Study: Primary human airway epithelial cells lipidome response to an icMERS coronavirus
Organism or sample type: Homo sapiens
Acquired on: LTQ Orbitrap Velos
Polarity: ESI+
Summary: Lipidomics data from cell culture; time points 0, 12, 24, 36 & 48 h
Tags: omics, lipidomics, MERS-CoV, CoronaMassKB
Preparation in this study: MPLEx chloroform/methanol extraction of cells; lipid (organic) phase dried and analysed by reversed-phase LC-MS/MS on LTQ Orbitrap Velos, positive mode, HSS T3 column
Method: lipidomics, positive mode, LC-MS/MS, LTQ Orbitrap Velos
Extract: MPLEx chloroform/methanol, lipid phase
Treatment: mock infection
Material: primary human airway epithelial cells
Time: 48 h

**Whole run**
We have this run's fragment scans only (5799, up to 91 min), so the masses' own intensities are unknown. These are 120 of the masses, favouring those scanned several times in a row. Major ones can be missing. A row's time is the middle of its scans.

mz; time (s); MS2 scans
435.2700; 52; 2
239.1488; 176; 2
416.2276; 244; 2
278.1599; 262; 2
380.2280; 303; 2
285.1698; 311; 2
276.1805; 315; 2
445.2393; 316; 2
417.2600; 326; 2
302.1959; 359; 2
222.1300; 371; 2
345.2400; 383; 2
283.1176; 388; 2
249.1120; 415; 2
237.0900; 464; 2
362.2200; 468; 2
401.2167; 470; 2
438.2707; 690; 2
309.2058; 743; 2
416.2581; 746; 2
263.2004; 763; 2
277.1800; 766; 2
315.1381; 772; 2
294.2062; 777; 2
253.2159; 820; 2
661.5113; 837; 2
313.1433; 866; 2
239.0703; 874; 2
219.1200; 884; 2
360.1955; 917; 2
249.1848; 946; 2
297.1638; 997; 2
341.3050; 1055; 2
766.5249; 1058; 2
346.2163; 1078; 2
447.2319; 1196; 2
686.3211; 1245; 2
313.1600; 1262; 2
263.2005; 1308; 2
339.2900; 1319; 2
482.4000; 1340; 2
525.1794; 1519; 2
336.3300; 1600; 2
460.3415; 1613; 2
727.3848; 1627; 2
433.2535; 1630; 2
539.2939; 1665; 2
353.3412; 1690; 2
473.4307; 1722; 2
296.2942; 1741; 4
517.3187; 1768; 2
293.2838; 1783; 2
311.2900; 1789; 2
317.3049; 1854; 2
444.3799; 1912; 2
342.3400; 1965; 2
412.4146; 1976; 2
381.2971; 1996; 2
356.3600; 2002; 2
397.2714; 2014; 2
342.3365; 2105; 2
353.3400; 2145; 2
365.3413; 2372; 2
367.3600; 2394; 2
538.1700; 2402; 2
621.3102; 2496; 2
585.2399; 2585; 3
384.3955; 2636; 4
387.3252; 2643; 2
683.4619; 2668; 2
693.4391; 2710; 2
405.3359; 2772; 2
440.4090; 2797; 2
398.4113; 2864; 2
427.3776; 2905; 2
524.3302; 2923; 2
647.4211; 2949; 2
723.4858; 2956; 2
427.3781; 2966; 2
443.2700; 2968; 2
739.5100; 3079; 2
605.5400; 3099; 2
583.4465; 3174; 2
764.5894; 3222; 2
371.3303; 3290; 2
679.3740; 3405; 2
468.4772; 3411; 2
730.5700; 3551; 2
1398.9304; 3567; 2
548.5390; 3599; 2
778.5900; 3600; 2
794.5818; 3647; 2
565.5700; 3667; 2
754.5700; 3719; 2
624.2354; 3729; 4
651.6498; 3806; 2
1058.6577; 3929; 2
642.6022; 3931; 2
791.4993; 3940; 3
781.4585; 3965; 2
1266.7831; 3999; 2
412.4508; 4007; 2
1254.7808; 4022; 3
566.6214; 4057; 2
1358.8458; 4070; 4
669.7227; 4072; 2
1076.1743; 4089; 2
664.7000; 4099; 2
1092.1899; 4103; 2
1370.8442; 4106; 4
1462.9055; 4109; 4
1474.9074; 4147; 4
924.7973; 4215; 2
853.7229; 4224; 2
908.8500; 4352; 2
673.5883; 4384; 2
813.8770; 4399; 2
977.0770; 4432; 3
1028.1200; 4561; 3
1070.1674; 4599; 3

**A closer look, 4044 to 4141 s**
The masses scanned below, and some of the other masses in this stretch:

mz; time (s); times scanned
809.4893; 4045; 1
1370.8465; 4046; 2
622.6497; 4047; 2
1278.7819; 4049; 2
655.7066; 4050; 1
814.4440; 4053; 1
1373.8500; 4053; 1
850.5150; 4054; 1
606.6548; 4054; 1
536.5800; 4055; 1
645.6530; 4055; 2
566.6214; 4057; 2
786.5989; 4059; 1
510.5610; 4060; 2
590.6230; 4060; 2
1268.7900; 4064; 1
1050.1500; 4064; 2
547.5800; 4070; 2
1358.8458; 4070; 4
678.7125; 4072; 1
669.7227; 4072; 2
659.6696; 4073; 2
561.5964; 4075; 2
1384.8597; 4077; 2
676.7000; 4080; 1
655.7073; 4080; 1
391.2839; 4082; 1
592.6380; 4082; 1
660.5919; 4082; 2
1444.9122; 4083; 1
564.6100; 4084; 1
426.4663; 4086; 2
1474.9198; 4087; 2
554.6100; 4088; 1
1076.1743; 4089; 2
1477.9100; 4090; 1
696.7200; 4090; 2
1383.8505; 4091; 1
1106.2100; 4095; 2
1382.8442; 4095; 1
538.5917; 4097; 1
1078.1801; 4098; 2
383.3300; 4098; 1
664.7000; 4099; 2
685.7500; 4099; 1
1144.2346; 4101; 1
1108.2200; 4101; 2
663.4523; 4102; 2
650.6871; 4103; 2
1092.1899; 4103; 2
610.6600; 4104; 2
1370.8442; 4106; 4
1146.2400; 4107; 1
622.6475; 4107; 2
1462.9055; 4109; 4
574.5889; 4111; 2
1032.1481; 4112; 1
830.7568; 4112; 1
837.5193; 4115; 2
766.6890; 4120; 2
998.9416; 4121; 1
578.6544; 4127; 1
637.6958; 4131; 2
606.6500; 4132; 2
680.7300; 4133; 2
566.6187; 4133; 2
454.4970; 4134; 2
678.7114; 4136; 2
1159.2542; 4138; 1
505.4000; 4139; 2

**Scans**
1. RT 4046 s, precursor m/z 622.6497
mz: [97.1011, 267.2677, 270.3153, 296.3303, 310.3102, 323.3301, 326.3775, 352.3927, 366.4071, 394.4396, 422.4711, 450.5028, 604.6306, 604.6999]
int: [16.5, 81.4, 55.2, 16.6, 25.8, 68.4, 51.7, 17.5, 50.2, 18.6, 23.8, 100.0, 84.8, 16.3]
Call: Ion C41H84NO2+, likely [M+H]+ of C41H83NO2; structure open. Estimated probability 0.76.

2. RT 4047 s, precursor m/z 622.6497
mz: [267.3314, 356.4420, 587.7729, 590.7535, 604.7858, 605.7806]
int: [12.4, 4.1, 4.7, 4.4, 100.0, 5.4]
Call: Tentative composition C41H84NO2+. This scan alone may not settle the call.

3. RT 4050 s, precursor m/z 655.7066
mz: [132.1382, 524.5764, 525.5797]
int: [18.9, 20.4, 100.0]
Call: Likely inorganic or metal-containing ion. Estimated probability 0.80.

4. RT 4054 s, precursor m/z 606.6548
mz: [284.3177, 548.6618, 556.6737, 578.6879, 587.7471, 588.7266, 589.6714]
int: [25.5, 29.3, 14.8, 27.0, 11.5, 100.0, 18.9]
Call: Likely inorganic or metal-containing ion. Estimated probability 0.65.

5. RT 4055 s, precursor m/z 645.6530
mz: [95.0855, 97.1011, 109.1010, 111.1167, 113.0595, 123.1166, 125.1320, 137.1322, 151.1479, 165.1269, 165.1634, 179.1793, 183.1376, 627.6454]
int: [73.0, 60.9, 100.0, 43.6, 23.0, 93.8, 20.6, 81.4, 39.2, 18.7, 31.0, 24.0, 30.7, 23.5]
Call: Tentative composition C44H85O2+. Estimated probability 0.64.

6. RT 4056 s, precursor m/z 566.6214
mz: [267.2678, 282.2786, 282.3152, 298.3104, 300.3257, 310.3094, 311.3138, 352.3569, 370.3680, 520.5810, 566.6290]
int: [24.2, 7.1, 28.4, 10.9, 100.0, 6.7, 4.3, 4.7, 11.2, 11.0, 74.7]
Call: Mass differences fit C2H6O to 520.5810. Tentative formulas, best first: C38H80NO+, score 0.42. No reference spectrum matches.

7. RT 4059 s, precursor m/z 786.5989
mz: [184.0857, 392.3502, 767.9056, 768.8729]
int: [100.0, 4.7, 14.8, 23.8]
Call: Tentative composition C44H85NO8P+. This scan alone may not settle the call. Estimated probability 0.75.

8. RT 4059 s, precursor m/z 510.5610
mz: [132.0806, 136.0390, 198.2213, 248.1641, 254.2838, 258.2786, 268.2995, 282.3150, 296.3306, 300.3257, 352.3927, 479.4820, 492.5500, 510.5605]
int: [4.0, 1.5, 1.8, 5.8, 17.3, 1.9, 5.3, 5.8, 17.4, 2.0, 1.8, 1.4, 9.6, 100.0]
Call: Ion C34H72NO+, likely [M+H]+ of C34H71NO; structure open. Estimated probability 0.95.

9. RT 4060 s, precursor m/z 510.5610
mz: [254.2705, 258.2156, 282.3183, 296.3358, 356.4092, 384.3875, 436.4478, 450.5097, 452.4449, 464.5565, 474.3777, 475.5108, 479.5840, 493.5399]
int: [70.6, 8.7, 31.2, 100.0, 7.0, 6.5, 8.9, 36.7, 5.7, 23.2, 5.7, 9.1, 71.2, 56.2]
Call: Ion formula C34H72NO+; adduct and structure open. This scan alone may not settle the call.

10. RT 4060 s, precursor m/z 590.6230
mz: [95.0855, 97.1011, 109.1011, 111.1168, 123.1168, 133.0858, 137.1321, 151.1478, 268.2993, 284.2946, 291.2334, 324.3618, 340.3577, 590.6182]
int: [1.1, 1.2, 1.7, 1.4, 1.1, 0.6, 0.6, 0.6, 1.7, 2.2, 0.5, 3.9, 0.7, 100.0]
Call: By mass alone: 123.1168 C9H15+, 111.1168 C8H15+, 109.1011 C8H13+, 97.1011 C7H13+, 95.0855 C7H11+. Tentative formulas, best first: C40H80NO+, score 0.86. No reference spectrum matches.

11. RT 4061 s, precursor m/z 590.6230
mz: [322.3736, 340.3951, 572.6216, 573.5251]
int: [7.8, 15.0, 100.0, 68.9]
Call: Tentative composition C40H80NO+.

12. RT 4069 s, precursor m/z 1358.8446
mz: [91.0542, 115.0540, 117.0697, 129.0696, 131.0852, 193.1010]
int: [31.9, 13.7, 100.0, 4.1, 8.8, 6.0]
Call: By mass alone: 131.0852 C10H11+, 117.0697 C9H9+, 115.0540 C9H7+, 91.0542 C7H7+. Possible markers: 91.0542 (benzyl or tropylium). No formula scored well. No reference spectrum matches.

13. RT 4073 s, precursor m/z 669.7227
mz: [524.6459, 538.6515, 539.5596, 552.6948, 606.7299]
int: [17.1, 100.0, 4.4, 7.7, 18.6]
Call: Likely inorganic or metal-containing ion. Estimated probability 0.65.

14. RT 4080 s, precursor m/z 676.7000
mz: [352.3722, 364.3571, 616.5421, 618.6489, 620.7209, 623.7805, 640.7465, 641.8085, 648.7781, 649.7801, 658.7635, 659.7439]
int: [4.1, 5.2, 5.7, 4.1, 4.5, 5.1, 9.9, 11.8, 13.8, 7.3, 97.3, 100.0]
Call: Likely inorganic or metal-containing ion. Estimated probability 0.65.

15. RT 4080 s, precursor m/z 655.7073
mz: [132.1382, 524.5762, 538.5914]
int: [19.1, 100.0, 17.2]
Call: Likely inorganic or metal-containing ion. Estimated probability 0.80.

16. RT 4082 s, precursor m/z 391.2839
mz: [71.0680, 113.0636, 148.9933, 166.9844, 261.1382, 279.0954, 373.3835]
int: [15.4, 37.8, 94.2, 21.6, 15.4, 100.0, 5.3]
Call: Ion formula C24H39O4+; adduct and structure open. This scan alone may not settle the call. Much of the strong signal is not assigned to this ion.

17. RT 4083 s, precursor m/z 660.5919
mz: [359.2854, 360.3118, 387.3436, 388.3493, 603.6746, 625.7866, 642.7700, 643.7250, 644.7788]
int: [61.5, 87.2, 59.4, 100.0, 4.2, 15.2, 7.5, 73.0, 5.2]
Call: Tentative composition C42H78NO4+. This scan alone may not settle the call.

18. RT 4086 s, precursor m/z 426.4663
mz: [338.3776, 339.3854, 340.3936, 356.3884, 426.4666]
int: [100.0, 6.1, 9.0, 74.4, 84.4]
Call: Ion formula C28H60NO+; adduct and structure open. Estimated probability 0.98.

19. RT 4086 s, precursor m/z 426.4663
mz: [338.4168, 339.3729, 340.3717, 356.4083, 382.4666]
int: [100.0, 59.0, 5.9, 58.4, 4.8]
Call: Ion formula C28H60NO+; adduct and structure open. This scan alone may not settle the call. Much of the strong signal is not assigned to this ion.

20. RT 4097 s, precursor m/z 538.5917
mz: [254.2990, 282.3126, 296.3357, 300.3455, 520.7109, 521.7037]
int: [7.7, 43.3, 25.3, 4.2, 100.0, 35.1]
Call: Likely inorganic or metal-containing ion. This scan alone may not settle the call. Estimated probability 0.77.

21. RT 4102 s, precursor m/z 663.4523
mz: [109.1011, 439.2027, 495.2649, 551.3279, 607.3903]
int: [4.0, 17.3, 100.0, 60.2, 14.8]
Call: [M+H]+, C42H63O4P, CC(C)(C)c1ccc(OP(=O)(Oc2ccc(C(C)(C)C)cc2C(C)(C)C)Oc2ccc(C(C)(C)C)cc2C(C)(C)C)c(C(C)(C)C)c1, Tris(2,4-di-tert-butylphenyl)phosphate [level 2]

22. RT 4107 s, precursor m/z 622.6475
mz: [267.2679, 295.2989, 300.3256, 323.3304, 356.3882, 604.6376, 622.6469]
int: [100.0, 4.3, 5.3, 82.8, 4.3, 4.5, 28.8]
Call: Tentative composition C41H84NO2+. Estimated probability 0.86.

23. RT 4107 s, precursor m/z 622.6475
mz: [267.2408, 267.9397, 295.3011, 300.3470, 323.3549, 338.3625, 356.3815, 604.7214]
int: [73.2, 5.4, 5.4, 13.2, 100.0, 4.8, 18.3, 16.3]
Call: Tentative composition C41H84NO2+. This scan alone may not settle the call.

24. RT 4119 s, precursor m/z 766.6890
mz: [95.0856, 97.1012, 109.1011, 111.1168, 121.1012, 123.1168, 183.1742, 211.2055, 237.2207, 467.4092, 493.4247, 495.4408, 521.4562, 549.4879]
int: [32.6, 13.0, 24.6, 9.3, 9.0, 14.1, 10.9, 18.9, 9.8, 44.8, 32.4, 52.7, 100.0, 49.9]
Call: triacylglycerol; TG 44:1; C47H88O6; [M+NH4]+.

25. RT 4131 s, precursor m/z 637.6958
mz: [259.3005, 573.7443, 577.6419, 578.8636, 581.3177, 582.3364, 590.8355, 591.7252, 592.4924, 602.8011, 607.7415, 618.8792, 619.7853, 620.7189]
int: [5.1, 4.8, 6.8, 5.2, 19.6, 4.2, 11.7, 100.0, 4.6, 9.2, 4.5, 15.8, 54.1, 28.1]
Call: Likely inorganic or metal-containing ion. Estimated probability 0.65.

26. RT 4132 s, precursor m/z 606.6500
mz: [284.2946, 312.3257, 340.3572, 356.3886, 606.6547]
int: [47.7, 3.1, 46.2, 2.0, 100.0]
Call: Tentative composition C41H84NO+. Estimated probability 0.67.
Possible structures for C41H83NO [M+H]+ (probability):
CCCCCCCCCCCCCCCCCCCCCC(=O)NCCCCCCCCCCCCCCCCCCC (in silico): 7%
CCCCCCCCCCCCCCCCCCCCCCCNC(=O)CCCCCCCCCCCCCCCCC (in silico): 5%
not listed: 88%

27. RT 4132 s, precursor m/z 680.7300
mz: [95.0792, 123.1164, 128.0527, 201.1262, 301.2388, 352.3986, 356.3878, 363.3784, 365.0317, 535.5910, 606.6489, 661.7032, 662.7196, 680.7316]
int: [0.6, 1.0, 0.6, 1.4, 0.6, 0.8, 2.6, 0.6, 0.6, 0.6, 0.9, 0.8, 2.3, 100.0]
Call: Mass differences fit H2O to 662.7196. By mass alone: 123.1164 C9H15+. No formula scored well. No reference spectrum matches.

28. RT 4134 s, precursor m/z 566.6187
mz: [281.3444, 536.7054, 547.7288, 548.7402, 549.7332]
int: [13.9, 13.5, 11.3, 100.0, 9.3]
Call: Likely inorganic or metal-containing ion. Estimated probability 0.65.

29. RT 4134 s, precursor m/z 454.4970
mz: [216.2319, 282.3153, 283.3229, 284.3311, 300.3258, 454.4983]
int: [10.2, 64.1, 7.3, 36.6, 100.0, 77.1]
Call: Ion C30H64NO+, likely [M]+ of C30H64NO; structure open. Estimated probability 0.78.

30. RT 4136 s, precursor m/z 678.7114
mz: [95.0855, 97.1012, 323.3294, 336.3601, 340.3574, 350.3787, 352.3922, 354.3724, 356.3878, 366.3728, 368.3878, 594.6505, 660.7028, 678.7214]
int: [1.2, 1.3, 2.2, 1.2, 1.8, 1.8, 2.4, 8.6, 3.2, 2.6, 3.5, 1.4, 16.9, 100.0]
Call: Mass differences fit H2O to 660.7028. By mass alone: 97.1012 C7H13+, 95.0855 C7H11+. No formula scored well. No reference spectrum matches.

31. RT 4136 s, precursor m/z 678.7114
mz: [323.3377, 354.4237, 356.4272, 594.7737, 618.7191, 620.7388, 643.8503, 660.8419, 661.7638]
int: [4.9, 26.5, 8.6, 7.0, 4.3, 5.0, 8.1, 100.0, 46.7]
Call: Likely inorganic or metal-containing ion. Estimated probability 0.65.

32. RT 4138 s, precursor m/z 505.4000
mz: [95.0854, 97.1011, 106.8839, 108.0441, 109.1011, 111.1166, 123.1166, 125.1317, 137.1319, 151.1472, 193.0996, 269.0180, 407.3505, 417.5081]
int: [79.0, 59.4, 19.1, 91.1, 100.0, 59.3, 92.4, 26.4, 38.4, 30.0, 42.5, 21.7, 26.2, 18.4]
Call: By mass alone: 123.1166 C9H15+, 111.1166 C8H15+, 109.1011 C8H13+, 97.1011 C7H13+, 95.0854 C7H11+. Tentative formulas, best first: C30H53N2O4+, score 0.65. Top candidate: [M+H]+ of C30H52N2O4. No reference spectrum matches.

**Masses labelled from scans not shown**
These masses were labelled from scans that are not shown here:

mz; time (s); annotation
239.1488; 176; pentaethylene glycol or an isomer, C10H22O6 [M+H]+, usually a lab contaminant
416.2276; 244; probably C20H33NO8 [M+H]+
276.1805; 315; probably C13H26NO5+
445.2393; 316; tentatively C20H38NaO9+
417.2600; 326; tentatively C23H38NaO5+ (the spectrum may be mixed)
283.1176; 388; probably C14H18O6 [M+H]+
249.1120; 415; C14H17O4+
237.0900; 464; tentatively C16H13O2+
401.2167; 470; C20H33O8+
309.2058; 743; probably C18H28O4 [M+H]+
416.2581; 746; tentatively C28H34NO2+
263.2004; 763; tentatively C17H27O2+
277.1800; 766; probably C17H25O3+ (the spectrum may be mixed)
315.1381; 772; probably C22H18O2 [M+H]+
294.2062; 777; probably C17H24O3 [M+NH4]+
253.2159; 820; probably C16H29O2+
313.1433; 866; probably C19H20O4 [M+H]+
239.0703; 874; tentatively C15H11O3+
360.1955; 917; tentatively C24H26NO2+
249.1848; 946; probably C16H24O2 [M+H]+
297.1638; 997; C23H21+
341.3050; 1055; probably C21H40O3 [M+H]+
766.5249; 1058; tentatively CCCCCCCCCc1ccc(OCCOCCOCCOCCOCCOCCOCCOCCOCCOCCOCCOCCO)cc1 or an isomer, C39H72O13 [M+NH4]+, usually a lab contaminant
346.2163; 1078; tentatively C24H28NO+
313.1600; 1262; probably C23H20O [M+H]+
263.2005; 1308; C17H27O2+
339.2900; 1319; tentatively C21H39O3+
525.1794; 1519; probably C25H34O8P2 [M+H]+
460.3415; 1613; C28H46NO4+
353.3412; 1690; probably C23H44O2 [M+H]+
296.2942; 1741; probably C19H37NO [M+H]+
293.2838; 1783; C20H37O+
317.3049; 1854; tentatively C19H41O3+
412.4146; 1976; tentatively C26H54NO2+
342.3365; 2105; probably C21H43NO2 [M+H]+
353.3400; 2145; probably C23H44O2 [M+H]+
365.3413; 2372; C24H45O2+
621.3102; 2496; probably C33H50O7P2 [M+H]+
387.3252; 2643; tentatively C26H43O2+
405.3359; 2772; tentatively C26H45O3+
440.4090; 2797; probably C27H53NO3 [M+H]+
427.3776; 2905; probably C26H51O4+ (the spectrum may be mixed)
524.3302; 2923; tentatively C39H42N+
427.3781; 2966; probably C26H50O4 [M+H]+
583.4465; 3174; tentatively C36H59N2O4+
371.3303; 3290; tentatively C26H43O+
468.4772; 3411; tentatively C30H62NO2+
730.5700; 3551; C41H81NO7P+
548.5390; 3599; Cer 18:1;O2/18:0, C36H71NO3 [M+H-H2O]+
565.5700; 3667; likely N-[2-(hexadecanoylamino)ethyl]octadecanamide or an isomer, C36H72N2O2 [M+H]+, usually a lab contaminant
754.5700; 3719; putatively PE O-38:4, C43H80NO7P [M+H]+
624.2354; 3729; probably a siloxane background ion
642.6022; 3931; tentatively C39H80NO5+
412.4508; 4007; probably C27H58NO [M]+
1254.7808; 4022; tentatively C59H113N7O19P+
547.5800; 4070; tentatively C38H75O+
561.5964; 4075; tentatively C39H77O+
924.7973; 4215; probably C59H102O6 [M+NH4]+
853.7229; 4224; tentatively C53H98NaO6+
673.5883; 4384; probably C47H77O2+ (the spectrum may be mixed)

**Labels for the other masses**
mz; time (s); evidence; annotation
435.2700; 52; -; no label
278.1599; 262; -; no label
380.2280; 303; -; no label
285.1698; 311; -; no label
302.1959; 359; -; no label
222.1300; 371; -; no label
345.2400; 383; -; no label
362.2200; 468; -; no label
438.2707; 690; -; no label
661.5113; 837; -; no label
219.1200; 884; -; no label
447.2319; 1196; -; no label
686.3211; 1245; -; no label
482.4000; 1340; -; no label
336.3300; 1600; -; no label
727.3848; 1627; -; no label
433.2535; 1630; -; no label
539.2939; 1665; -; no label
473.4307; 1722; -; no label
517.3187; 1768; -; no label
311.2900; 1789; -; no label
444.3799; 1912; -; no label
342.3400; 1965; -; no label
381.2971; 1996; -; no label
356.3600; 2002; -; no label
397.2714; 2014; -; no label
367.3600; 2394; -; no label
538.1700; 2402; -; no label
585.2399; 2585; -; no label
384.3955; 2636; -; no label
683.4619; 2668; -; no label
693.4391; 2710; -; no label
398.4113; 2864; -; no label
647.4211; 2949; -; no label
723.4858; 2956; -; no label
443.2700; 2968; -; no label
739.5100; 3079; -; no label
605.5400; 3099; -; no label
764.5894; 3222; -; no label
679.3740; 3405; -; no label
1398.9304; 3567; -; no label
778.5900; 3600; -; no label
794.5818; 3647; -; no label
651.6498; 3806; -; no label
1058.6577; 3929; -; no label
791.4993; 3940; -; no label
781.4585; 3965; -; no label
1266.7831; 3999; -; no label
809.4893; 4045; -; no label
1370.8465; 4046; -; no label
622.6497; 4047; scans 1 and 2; probably C41H83NO2 [M+H]+
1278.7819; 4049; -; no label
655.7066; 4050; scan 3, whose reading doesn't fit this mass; no label
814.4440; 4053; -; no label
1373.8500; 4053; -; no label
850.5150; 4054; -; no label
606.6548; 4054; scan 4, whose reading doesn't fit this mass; no label
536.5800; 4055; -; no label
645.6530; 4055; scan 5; tentatively C44H85O2+
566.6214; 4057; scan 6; no label
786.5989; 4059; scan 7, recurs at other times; tentatively C44H85NO8P+ (perhaps background, or a peak's tail)
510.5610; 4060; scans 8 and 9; probably C34H71NO [M+H]+
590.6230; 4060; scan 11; tentatively C40H80NO+
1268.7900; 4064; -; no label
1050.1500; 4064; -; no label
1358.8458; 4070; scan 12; no label
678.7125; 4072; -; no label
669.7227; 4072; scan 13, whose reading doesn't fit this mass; no label
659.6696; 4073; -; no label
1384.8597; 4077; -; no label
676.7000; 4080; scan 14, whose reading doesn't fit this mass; no label
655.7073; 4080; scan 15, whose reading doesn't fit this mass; no label
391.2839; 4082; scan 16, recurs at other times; probably C24H39O4+ (the spectrum may be mixed) (perhaps background, or a peak's tail)
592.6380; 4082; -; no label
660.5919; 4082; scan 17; tentatively C42H78NO4+
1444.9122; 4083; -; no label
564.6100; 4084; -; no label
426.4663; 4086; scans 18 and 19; C28H60NO+
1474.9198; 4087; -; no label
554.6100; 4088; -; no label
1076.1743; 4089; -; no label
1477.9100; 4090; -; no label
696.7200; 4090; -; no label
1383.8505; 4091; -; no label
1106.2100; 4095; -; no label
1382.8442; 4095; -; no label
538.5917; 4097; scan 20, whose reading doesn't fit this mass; no label
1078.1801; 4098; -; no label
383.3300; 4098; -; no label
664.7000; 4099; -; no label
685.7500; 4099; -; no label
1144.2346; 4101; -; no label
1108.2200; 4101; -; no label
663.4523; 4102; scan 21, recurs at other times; putatively Tris(2,4-di-tert-butylphenyl)phosphate, C42H63O4P [M+H]+, usually a lab contaminant (perhaps background, or a peak's tail)
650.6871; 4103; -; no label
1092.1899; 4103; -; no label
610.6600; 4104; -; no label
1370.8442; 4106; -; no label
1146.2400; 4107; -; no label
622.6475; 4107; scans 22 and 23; tentatively C41H84NO2+
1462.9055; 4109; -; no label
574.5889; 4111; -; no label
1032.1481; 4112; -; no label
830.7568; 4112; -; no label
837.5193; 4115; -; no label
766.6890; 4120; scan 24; TG 44:1, C47H88O6 [M+NH4]+
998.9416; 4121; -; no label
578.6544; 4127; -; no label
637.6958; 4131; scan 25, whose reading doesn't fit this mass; no label
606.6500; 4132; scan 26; tentatively C41H84NO+
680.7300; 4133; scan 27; no label
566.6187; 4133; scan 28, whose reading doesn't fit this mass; no label
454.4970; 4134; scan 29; probably C30H64NO [M]+
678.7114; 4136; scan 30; no label
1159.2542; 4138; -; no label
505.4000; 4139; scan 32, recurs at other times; no label (perhaps background, or a peak's tail)
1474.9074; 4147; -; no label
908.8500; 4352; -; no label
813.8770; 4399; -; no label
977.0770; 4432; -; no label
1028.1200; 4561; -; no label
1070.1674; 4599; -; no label